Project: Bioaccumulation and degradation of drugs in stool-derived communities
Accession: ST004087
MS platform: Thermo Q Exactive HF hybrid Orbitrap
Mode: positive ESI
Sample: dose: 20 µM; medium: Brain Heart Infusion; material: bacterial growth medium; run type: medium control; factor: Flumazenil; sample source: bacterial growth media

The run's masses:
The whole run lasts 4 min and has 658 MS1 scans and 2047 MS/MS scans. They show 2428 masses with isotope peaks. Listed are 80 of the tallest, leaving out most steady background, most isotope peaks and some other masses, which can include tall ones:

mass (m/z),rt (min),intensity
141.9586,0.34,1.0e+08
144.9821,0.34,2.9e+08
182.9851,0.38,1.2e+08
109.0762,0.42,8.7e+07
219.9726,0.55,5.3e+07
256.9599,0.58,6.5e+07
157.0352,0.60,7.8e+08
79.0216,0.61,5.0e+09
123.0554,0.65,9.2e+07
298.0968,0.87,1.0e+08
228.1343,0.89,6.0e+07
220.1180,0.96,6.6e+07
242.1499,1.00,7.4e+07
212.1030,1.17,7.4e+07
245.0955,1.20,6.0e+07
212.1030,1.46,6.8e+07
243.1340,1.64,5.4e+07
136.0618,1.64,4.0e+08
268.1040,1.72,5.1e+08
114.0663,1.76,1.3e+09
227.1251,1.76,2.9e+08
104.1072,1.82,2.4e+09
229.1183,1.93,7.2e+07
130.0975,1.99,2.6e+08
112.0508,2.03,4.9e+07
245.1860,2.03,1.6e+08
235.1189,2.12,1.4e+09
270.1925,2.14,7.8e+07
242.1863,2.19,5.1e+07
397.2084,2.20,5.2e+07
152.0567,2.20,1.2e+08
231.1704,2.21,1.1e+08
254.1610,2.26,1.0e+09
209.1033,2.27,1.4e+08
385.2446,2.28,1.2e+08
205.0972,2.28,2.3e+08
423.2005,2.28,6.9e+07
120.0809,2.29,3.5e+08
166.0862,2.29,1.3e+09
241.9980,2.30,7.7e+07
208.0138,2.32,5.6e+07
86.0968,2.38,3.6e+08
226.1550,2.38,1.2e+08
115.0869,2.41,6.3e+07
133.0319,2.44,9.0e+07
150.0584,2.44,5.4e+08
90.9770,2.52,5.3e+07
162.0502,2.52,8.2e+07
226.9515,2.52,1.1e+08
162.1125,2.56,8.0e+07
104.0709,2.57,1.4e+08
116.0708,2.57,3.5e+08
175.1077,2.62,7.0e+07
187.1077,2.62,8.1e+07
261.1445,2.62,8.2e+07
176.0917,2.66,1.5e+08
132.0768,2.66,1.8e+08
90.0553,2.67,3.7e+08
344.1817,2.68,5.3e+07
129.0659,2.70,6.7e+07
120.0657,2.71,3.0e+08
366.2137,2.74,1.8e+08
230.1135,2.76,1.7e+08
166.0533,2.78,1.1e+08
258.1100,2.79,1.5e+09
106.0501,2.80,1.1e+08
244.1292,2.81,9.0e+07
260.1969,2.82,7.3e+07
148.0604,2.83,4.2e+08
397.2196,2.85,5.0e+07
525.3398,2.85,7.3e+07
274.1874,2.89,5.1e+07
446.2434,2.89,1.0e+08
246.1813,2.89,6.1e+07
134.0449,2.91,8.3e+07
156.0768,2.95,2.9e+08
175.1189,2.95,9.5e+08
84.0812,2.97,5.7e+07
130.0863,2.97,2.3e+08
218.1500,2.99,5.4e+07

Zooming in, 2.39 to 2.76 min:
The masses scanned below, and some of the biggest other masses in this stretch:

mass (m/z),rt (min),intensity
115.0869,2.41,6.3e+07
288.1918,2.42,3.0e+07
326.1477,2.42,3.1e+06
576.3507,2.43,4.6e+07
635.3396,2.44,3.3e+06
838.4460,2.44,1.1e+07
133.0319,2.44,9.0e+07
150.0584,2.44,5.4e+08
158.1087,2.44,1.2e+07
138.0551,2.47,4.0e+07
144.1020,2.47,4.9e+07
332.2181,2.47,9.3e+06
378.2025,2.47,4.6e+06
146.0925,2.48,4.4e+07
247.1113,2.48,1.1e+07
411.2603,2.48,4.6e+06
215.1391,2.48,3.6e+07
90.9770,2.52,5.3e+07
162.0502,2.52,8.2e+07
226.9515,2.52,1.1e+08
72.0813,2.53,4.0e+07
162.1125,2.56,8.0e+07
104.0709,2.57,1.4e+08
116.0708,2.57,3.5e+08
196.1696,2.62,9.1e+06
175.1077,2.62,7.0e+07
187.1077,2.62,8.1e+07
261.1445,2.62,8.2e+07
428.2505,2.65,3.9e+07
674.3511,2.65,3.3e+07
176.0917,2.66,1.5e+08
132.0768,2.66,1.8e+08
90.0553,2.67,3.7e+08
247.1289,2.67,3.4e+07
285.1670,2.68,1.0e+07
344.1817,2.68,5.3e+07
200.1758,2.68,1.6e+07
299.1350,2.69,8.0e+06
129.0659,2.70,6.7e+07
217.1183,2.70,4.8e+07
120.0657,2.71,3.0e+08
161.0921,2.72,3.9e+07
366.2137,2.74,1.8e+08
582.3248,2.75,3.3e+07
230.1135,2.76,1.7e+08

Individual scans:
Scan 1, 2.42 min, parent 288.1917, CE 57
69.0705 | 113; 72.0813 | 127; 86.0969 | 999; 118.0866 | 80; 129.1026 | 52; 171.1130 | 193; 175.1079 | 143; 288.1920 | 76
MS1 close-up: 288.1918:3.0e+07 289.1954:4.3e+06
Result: [M+H]+ of C13H25N3O4; a weak lead is Ile-Gly-Val, CCC(C)C(N)C(=O)NCC(=O)NC(C(=O)O)C(C)C or something close to it. Estimated probability 0.57.
Peak assignments:
- 69.0705: C5H9+
- 72.0813: C4H10N+
- 86.0969: C5H12N+
- 118.0866: C5H12NO2+ (loss of C8H14N2O2)
- 129.1026: C6H13N2O+ (loss of C7H13NO3)
- 171.1130: C8H15N2O2+ (loss of C5H11NO2)
- 175.1079: C7H15N2O3+ (loss of C6H11NO)
- 288.1920: C13H26N3O4+ (precursor)

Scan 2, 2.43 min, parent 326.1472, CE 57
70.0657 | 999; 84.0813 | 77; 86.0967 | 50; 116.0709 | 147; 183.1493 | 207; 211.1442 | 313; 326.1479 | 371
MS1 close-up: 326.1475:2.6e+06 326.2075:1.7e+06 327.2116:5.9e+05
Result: Comes out with scan 1, and the two masses fit one molecule, C13H25N3O4, as [M+H]+ there and [M+K]+ here. From this scan alone: By mass alone: 116.0709 C5H10NO2+, 86.0967 C5H12N+, 84.0813 C5H10N+, 70.0657 C4H8N+. Often a marker: 70.0657 (proline immonium); isomers are possible.

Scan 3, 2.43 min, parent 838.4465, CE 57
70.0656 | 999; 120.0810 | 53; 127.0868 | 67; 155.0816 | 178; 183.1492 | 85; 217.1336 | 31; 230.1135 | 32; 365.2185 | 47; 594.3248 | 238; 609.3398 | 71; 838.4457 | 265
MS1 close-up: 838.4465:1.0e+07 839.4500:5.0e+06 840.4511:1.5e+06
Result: [M+H]+ of C41H59N9O10; a weak lead is CCC(C)C(NC(=O)C1CCCN1C(=O)CNC(=O)C1CCCN1C(=O)C(Cc1ccccc1)NC(=O)C1CCCN1)C(=O)N1CCCC1C(=O)NC(CC(N)=O)C(=O)O or something close to it. Estimated probability 0.50.
Structure candidates for C41H59N9O10 [M+H]+, most likely first:
- 0.42 CCC(C)C(NC(=O)C1CCCN1C(=O)CNC(=O)C1CCCN1C(=O)C(Cc1ccccc1)NC(=O)C1CCCN1)C(=O)N1CCCC1C(=O)NC(CC(N)=O)C(=O)O
- 0.03 CC(C)CC(NC(=O)C1CCCN1C(=O)CNC(=O)C1CCCN1C(=O)C(Cc1ccccc1)NC(=O)C1CCCN1)C(=O)N1CCCC1C(=O)NC(CC(N)=O)C(=O)O (in silico)
- 0.55 none of these
Peak assignments:
- 70.0656: C4H8N+
- 120.0810: C8H10N+
- 127.0868: C6H11N2O+
- 155.0816: C7H11N2O2+
- 183.1492: C10H19N2O+
- 594.3248: C27H44N7O8+
- 838.4457: C41H60N9O10+ (precursor)

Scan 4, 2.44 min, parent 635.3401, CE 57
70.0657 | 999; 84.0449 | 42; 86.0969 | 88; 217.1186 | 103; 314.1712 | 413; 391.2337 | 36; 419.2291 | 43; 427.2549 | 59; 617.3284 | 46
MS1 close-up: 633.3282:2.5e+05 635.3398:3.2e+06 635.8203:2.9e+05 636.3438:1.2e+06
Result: C30H47N6O9+; most likely C30H46N6O9 as [M+H]+. No structure assigned. Estimated probability 0.78.
Structure candidates for C30H46N6O9 [M+H]+, most likely first:
- 0.12 CC(C)CC(NC(=O)C1CCCN1C(=O)C1CCC(=O)N1)C(=O)N1CCCC1C(=O)N1CCCC1C(=O)NC(C(=O)O)C(C)O (in silico)
- 0.88 none of these
Peak assignments:
- 70.0657: C4H8N+
- 84.0449: C4H6NO+
- 86.0969: C5H12N+
- 217.1186: C9H17N2O4+
- 314.1712: C14H24N3O5+

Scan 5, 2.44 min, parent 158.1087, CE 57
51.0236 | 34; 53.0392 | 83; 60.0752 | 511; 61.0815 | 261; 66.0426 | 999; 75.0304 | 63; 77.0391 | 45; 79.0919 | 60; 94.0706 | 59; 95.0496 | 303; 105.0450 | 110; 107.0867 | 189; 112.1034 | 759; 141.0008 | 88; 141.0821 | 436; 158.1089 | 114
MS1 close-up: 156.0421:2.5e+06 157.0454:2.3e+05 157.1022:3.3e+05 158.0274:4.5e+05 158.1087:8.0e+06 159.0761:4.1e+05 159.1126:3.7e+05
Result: Losses from the precursor: NH3 to 141.0821, CH2O2 to 112.1034.

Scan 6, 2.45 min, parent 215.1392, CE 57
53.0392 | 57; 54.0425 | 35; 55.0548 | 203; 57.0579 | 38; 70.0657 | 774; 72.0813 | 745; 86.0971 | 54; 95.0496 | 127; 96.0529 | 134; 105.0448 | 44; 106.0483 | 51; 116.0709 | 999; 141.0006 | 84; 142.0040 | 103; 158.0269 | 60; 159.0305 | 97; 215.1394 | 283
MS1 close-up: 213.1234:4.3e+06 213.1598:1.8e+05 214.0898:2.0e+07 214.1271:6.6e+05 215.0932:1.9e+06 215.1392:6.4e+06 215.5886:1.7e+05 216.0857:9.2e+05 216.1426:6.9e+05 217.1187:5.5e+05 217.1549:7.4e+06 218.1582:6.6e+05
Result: [M+H]+ of C10H18N2O3; a weak lead is Valylproline, CC(C)C(N)C(=O)N1CCCC1C(=O)O or something close to it. Estimated probability 0.63. Likely class: Carboxylic acids and derivatives.
Peak assignments:
- 53.0392: C4H5+ (loss of C6H14N2O3)
- 55.0548: C4H7+ (loss of C6H12N2O3)
- 70.0657: C4H8N+ (loss of C6H11NO3)
- 72.0813: C4H10N+ (loss of C6H9NO3)
- 86.0971: C5H12N+ (loss of C5H7NO3)
- 95.0496: C6H7O+ (loss of C4H12N2O2)
- 105.0448: C6H5N2+
- 116.0709: C5H10NO2+ (loss of C5H9NO)
- 215.1394: C10H19N2O3+ (precursor)

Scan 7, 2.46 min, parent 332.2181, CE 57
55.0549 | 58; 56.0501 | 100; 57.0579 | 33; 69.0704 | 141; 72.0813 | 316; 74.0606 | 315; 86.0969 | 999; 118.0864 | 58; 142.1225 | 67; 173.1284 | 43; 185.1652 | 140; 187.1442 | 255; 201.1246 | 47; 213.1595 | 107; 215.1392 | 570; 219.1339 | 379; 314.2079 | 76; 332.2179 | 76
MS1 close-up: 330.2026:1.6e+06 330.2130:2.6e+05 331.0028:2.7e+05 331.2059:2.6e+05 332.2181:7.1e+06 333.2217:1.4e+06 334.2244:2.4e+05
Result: [M+H]+ of C15H29N3O5; a weak lead is Ile-Thr-Val, CCC(C)C(N)C(=O)NC(C(=O)NC(C(=O)O)C(C)C)C(C)O or something close to it. Estimated probability 0.52. Likely class: Polypeptides.
Structure candidates for C15H29N3O5 [M+H]+, most likely first:
- 0.41 Ile-Thr-Val, CCC(C)C(N)C(=O)NC(C(=O)NC(C(=O)O)C(C)C)C(C)O
- 0.07 Leu-Thr-Val, CC(C)CC(N)C(=O)NC(C(=O)NC(C(=O)O)C(C)C)C(C)O
- 0.52 none of these
Peak assignments:
- 55.0549: C4H7+
- 56.0501: C3H6N+
- 69.0704: C5H9+
- 72.0813: C4H10N+
- 74.0606: C3H8NO+
- 86.0969: C5H12N+
- 118.0864: C5H12NO2+
- 142.1225: C8H16NO+ (loss of C7H14N2O4)
- 173.1284: C8H17N2O2+ (loss of C7H13NO3)
- 185.1652: C10H21N2O+ (loss of C5H9NO4)
- 187.1442: C9H19N2O2+ (loss of C6H11NO3)
- 201.1246: C9H17N2O3+ (loss of C6H13NO2)
- 213.1595: C11H21N2O2+ (loss of C4H9NO3)
- 215.1392: C10H19N2O3+ (loss of C5H11NO2)
- 219.1339: C9H19N2O4+ (loss of C6H11NO)
- 314.2079: C15H28N3O4+ (loss of H2O)
- 332.2179: C15H30N3O5+ (precursor)

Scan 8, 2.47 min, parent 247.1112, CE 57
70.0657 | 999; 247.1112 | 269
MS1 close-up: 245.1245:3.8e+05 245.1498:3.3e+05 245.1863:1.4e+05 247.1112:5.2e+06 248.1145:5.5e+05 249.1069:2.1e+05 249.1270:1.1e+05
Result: Likely Methionylproline, CSCCC(N)C(=O)N1CCCC1C(=O)O or a close isomer (C10H18N2O3S, [M+H]+). Estimated probability 0.72. Likely class: Carboxylic acids and derivatives.
Peak assignments:
- 70.0657: C4H8N+ (loss of C6H11NO3S)
- 247.1112: C10H19N2O3S+ (precursor)

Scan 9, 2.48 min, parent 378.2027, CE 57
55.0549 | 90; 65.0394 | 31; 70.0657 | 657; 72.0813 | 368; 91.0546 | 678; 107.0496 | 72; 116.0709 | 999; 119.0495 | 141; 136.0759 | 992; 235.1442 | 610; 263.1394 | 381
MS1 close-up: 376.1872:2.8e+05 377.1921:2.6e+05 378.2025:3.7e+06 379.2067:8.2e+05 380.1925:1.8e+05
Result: C19H28N3O5+; most likely C19H27N3O5 as [M+H]+. No structure assigned. Estimated probability 0.97.
Structure candidates for C19H27N3O5 [M+H]+, most likely first:
- 0.27 Val-Tyr-Pro, CC(C)C(N)C(=O)NC(Cc1ccc(O)cc1)C(=O)N1CCCC1C(=O)O
- 0.20 Tyr-Val-Pro, CC(C)C(NC(=O)C(N)Cc1ccc(O)cc1)C(=O)N1CCCC1C(=O)O
- 0.53 none of these
Peak assignments:
- 55.0549: C4H7+
- 70.0657: C4H8N+
- 72.0813: C4H10N+
- 91.0546: C7H7+
- 107.0496: C7H7O+
- 116.0709: C5H10NO2+
- 119.0495: C8H7O+
- 136.0759: C8H10NO+
- 235.1442: C13H19N2O2+ (loss of C6H9NO3)
- 263.1394: C14H19N2O3+ (loss of C5H9NO2)

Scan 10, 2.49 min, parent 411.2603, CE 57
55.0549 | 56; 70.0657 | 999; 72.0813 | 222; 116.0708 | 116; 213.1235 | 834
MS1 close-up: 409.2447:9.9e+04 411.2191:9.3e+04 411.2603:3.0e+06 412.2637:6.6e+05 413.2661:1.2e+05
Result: Likely CC(C)C(N)C(=O)NC(C(=O)N1CCCC1C(=O)N1CCCC1C(=O)O)C(C)C or a close isomer (C20H34N4O5, [M+H]+). Estimated probability 0.74. Likely class: Polypeptides.
Peak assignments:
- 55.0549: C4H7+
- 70.0657: C4H8N+
- 72.0813: C4H10N+
- 116.0708: C5H10NO2+
- 213.1235: C10H17N2O3+ (loss of C10H18N2O2)

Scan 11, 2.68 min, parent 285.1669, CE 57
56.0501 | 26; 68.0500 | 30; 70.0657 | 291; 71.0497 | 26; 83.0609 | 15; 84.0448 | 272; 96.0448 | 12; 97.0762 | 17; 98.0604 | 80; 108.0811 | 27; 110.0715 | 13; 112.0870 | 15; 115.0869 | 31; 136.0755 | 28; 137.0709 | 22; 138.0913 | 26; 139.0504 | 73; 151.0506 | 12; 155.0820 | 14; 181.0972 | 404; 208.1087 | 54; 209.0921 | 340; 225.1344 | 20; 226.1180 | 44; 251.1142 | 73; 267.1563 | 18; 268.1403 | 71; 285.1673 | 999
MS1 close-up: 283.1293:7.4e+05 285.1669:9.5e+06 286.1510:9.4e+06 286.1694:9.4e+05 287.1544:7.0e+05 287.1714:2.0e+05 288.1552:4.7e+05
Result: C11H21N6O3+; most likely C11H20N6O3 as [M+H]+. No structure assigned. Estimated probability 0.85.
Structure candidates for C11H20N6O3 [M+H]+, most likely first:
- 0.14 N=C(N)NCCCC1NC(=O)C(CCC(N)=O)NC1=O (in silico)
- 0.86 none of these
Peak assignments:
- 56.0501: C3H6N+
- 68.0500: C4H6N+
- 70.0657: C4H8N+
- 71.0497: C4H7O+
- 84.0448: C4H6NO+
- 97.0762: C5H9N2+ (loss of C6H12N4O3)
- 98.0604: C5H8NO+ (loss of C6H13N5O2)
- 108.0811: C7H10N+ (loss of C4H11N5O3)
- 115.0869: C5H11N2O+ (loss of C6H10N4O2)
- 136.0755: C8H10NO+ (loss of C3H11N5O2)
- 137.0709: C7H9N2O+ (loss of C4H12N4O2)
- 138.0913: C8H12NO+ (loss of C3H9N5O2)
- 139.0504: C6H7N2O2+ (loss of C5H14N4O)
- 181.0972: C9H13N2O2+ (loss of C2H8N4O)
- 208.1087: C10H14N3O2+ (loss of CH7N3O)
- 225.1344: C10H17N4O2+ (loss of CH4N2O)
- 226.1180: C8H14N6O2+•
- 267.1563: C11H19N6O2+ (loss of H2O)
- 268.1403: C11H18N5O3+ (loss of NH3)
- 285.1673: C11H21N6O3+ (precursor)

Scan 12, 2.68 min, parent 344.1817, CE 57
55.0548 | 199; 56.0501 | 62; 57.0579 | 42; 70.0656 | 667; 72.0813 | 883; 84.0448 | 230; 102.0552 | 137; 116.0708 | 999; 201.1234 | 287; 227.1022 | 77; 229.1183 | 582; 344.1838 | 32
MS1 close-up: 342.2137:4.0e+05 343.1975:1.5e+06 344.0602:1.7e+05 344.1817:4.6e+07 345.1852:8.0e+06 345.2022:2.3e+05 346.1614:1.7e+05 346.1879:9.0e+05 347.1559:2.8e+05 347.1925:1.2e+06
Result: C15H26N3O6+; most likely C15H25N3O6 as [M+H]+. No structure assigned. Estimated probability 1.00.
Structure candidates for C15H25N3O6 [M+H]+, most likely first:
- 0.38 Val-Glu-Pro, CC(C)C(N)C(=O)NC(CCC(=O)O)C(=O)N1CCCC1C(=O)O
- 0.11 Glu-Val-Pro, CC(C)C(NC(=O)C(N)CCC(=O)O)C(=O)N1CCCC1C(=O)O
- 0.51 none of these
Peak assignments:
- 55.0548: C4H7+
- 56.0501: C3H6N+
- 70.0656: C4H8N+
- 72.0813: C4H10N+
- 84.0448: C4H6NO+
- 102.0552: C4H8NO2+
- 116.0708: C5H10NO2+
- 201.1234: C9H17N2O3+ (loss of C6H9NO3)
- 227.1022: C10H15N2O4+ (loss of C5H11NO2)
- 229.1183: C10H17N2O4+ (loss of C5H9NO2)
- 344.1838: C15H26N3O6+ (precursor)

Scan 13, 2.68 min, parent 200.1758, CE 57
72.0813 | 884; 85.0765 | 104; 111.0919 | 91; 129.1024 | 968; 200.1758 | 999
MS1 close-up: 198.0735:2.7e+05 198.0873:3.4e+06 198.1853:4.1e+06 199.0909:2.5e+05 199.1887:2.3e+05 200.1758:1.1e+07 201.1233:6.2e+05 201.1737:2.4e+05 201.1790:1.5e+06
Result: Composition C10H22N3O+; not identified further. Estimated probability 0.97.
Peak assignments:
- 72.0813: C4H10N+ (loss of C6H12N2O)
- 85.0765: C4H9N2+ (loss of C6H13NO)
- 111.0919: C6H11N2+ (loss of C4H11NO)
- 129.1024: C6H13N2O+ (loss of C4H9N)
- 200.1758: C10H22N3O+ (precursor)

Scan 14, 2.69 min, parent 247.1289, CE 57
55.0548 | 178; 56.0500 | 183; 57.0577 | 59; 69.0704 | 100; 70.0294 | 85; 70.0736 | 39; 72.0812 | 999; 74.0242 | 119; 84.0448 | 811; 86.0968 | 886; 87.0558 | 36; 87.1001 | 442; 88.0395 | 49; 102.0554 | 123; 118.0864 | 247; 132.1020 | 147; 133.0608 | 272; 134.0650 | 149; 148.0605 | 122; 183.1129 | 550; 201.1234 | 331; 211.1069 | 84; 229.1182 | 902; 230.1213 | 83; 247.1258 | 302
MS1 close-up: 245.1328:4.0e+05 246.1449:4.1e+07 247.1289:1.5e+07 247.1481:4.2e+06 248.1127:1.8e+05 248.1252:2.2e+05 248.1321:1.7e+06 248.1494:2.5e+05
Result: Composition C10H19N2O5+; not identified further. Estimated probability 1.00.
Peak assignments:
- 55.0548: C4H7+ (loss of C6H12N2O5)
- 56.0500: C3H6N+ (loss of C7H13NO5)
- 69.0704: C5H9+ (loss of C5H10N2O5)
- 70.0294: C3H4NO+ (loss of C7H15NO4)
- 72.0812: C4H10N+ (loss of C6H9NO5)
- 74.0242: C2H4NO2+ (loss of C8H15NO3)
- 84.0448: C4H6NO+ (loss of C6H13NO4)
- 86.0968: C5H12N+ (loss of C5H7NO5)
- 88.0395: C3H6NO2+ (loss of C7H13NO3)
- 102.0554: C4H8NO2+ (loss of C6H11NO3)
- 118.0864: C5H12NO2+ (loss of C5H7NO3)
- 132.1020: C6H14NO2+ (loss of C4H5NO3)
- 133.0608: C4H9N2O3+ (loss of C6H10O2)
- 148.0605: C5H10NO4+ (loss of C5H9NO)
- 183.1129: C9H15N2O2+ (loss of CH2O2 + H2O)
- 201.1234: C9H17N2O3+ (loss of CH2O2)
- 229.1182: C10H17N2O4+ (loss of H2O)

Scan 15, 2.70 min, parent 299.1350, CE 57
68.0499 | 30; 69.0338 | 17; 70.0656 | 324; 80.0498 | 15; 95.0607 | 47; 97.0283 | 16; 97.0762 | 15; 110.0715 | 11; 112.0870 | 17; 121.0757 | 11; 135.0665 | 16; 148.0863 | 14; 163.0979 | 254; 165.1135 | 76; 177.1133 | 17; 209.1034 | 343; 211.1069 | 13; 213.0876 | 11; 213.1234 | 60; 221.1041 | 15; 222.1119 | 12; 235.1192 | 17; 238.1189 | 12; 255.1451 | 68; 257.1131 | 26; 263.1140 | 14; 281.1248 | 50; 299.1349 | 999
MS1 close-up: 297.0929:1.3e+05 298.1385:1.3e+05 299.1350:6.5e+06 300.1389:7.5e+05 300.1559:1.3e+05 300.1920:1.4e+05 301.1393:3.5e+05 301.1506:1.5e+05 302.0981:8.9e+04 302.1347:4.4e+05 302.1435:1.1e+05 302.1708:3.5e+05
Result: C12H19N4O5+; most likely C12H18N4O5 as [M+H]+. No structure assigned. Estimated probability 0.80.
Peak assignments:
- 68.0499: C4H6N+
- 69.0338: C4H5O+
- 70.0656: C4H8N+
- 80.0498: C5H6N+
- 95.0607: C5H7N2+
- 97.0283: C5H5O2+
- 97.0762: C5H9N2+
- 112.0870: C5H10N3+ (loss of C7H9NO5)
- 209.1034: C9H13N4O2+ (loss of C3H6O3)
- 213.1234: C10H17N2O3+ (loss of C2H2N2O2)
- 221.1041: C10H13N4O2+ (loss of C2H6O3)
- 235.1192: C11H15N4O2+ (loss of CH2O2 + H2O)
- 255.1451: C11H19N4O3+ (loss of CO2)
- 257.1131: C11H17N2O5+ (loss of CH2N2)
- 263.1140: C12H15N4O3+ (loss of 2 H2O)
- 281.1248: C12H17N4O4+ (loss of H2O)
- 299.1349: C12H19N4O5+ (precursor)

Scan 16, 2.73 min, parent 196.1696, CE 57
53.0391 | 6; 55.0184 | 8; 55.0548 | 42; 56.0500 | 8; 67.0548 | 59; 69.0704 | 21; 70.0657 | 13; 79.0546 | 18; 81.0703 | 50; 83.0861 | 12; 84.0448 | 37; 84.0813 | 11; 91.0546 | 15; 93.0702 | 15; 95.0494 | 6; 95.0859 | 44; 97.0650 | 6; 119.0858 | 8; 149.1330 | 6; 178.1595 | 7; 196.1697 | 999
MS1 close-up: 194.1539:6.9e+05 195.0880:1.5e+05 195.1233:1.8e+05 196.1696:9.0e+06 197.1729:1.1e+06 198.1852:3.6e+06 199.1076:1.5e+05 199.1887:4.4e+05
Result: C12H22NO+; most likely C12H21NO as [M+H]+. No structure assigned. Estimated probability 0.75.
Structure candidates for C12H21NO [M+H]+, most likely first:
- 0.16 5-[(E)-oct-1-enyl]pyrrolidin-2-one, CCCCCCC=CC1CCC(=O)N1
- 0.84 none of these
Peak assignments:
- 53.0391: C4H5+ (loss of C8H17NO)
- 55.0184: C3H3O+ (loss of C9H19N)
- 55.0548: C4H7+ (loss of C8H15NO)
- 56.0500: C3H6N+ (loss of C9H16O)
- 67.0548: C5H7+ (loss of C7H15NO)
- 69.0704: C5H9+ (loss of C7H13NO)
- 70.0657: C4H8N+ (loss of C8H14O)
- 79.0546: C6H7+ (loss of C6H15NO)
- 81.0703: C6H9+ (loss of C6H13NO)
- 83.0861: C6H11+ (loss of C6H11NO)
- 84.0448: C4H6NO+ (loss of C8H16)
- 84.0813: C5H10N+ (loss of C7H12O)
- 91.0546: C7H7+
- 93.0702: C7H9+ (loss of C5H13NO)
- 95.0494: C6H7O+ (loss of C6H15N)
- 95.0859: C7H11+ (loss of C5H11NO)
- 97.0650: C6H9O+ (loss of C6H13N)
- 119.0858: C9H11+
- 149.1330: C11H17+ (loss of CH5NO)
- 178.1595: C12H20N+ (loss of H2O)
- 196.1697: C12H22NO+ (precursor)

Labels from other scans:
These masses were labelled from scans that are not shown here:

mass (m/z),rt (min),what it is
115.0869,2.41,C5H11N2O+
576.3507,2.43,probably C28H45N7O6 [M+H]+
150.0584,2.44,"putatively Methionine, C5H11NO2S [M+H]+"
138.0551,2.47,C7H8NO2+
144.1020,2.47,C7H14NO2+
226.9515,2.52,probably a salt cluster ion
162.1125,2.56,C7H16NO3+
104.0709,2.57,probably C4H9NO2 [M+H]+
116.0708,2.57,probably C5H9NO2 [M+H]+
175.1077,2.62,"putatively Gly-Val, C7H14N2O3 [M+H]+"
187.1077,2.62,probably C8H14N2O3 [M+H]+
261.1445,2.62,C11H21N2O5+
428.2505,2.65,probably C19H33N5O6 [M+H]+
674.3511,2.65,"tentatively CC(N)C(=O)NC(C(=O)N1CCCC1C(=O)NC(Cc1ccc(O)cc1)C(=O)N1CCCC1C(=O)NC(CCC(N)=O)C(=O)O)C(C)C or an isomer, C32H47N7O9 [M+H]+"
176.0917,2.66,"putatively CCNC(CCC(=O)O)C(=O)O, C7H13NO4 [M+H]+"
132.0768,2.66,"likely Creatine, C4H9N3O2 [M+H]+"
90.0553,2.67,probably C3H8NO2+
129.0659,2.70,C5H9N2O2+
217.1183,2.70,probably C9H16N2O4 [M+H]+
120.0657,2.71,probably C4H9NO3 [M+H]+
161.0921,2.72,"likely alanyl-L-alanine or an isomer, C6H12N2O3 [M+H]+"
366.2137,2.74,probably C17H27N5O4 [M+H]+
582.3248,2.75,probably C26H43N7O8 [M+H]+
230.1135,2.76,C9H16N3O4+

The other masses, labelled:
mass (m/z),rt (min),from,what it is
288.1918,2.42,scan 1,"tentatively Ile-Gly-Val or an isomer, C13H25N3O4 [M+H]+"
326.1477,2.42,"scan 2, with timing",probably [M+K]+ of the molecule that gives 288.1918 (tentatively Ile-Gly-Val or an isomer)
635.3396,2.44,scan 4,probably C30H46N6O9 [M+H]+
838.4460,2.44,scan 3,"tentatively CCC(C)C(NC(=O)C1CCCN1C(=O)CNC(=O)C1CCCN1C(=O)C(Cc1ccccc1)NC(=O)C1CCCN1)C(=O)N1CCCC1C(=O)NC(CC(N)=O)C(=O)O or an isomer, C41H59N9O10 [M+H]+"
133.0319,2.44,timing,probably [M+H-NH3]+ of the molecule that gives 150.0584 (putatively Methionine)
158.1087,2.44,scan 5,unknown
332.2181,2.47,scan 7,"tentatively Ile-Thr-Val or an isomer, C15H29N3O5 [M+H]+"
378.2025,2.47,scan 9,probably C19H27N3O5 [M+H]+
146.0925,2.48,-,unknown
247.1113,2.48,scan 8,"likely Methionylproline or an isomer, C10H18N2O3S [M+H]+"
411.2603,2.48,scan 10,"likely CC(C)C(N)C(=O)NC(C(=O)N1CCCC1C(=O)N1CCCC1C(=O)O)C(C)C or an isomer, C20H34N4O5 [M+H]+"
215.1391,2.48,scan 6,"tentatively Valylproline or an isomer, C10H18N2O3 [M+H]+"
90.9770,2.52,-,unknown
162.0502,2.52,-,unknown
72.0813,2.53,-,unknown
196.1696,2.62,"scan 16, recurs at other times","probably C12H21NO [M+H]+ (perhaps background, or a peak's tail)"
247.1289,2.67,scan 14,C10H19N2O5+
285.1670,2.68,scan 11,probably C11H20N6O3 [M+H]+
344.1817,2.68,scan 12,probably C15H25N3O6 [M+H]+
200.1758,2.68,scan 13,C10H22N3O+
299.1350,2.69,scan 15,probably C12H18N4O5 [M+H]+

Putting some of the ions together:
- At 2.42 min, 2 masses probably come from one molecule, tentatively Ile-Gly-Val or an isomer (C13H25N3O4): 288.1918 [M+H]+ and 326.1477 [M+K]+.
- At 2.44 min, 2 masses probably come from one molecule, putatively Methionine (C5H11NO2S): 150.0584 [M+H]+ and 133.0319 [M+H-NH3]+.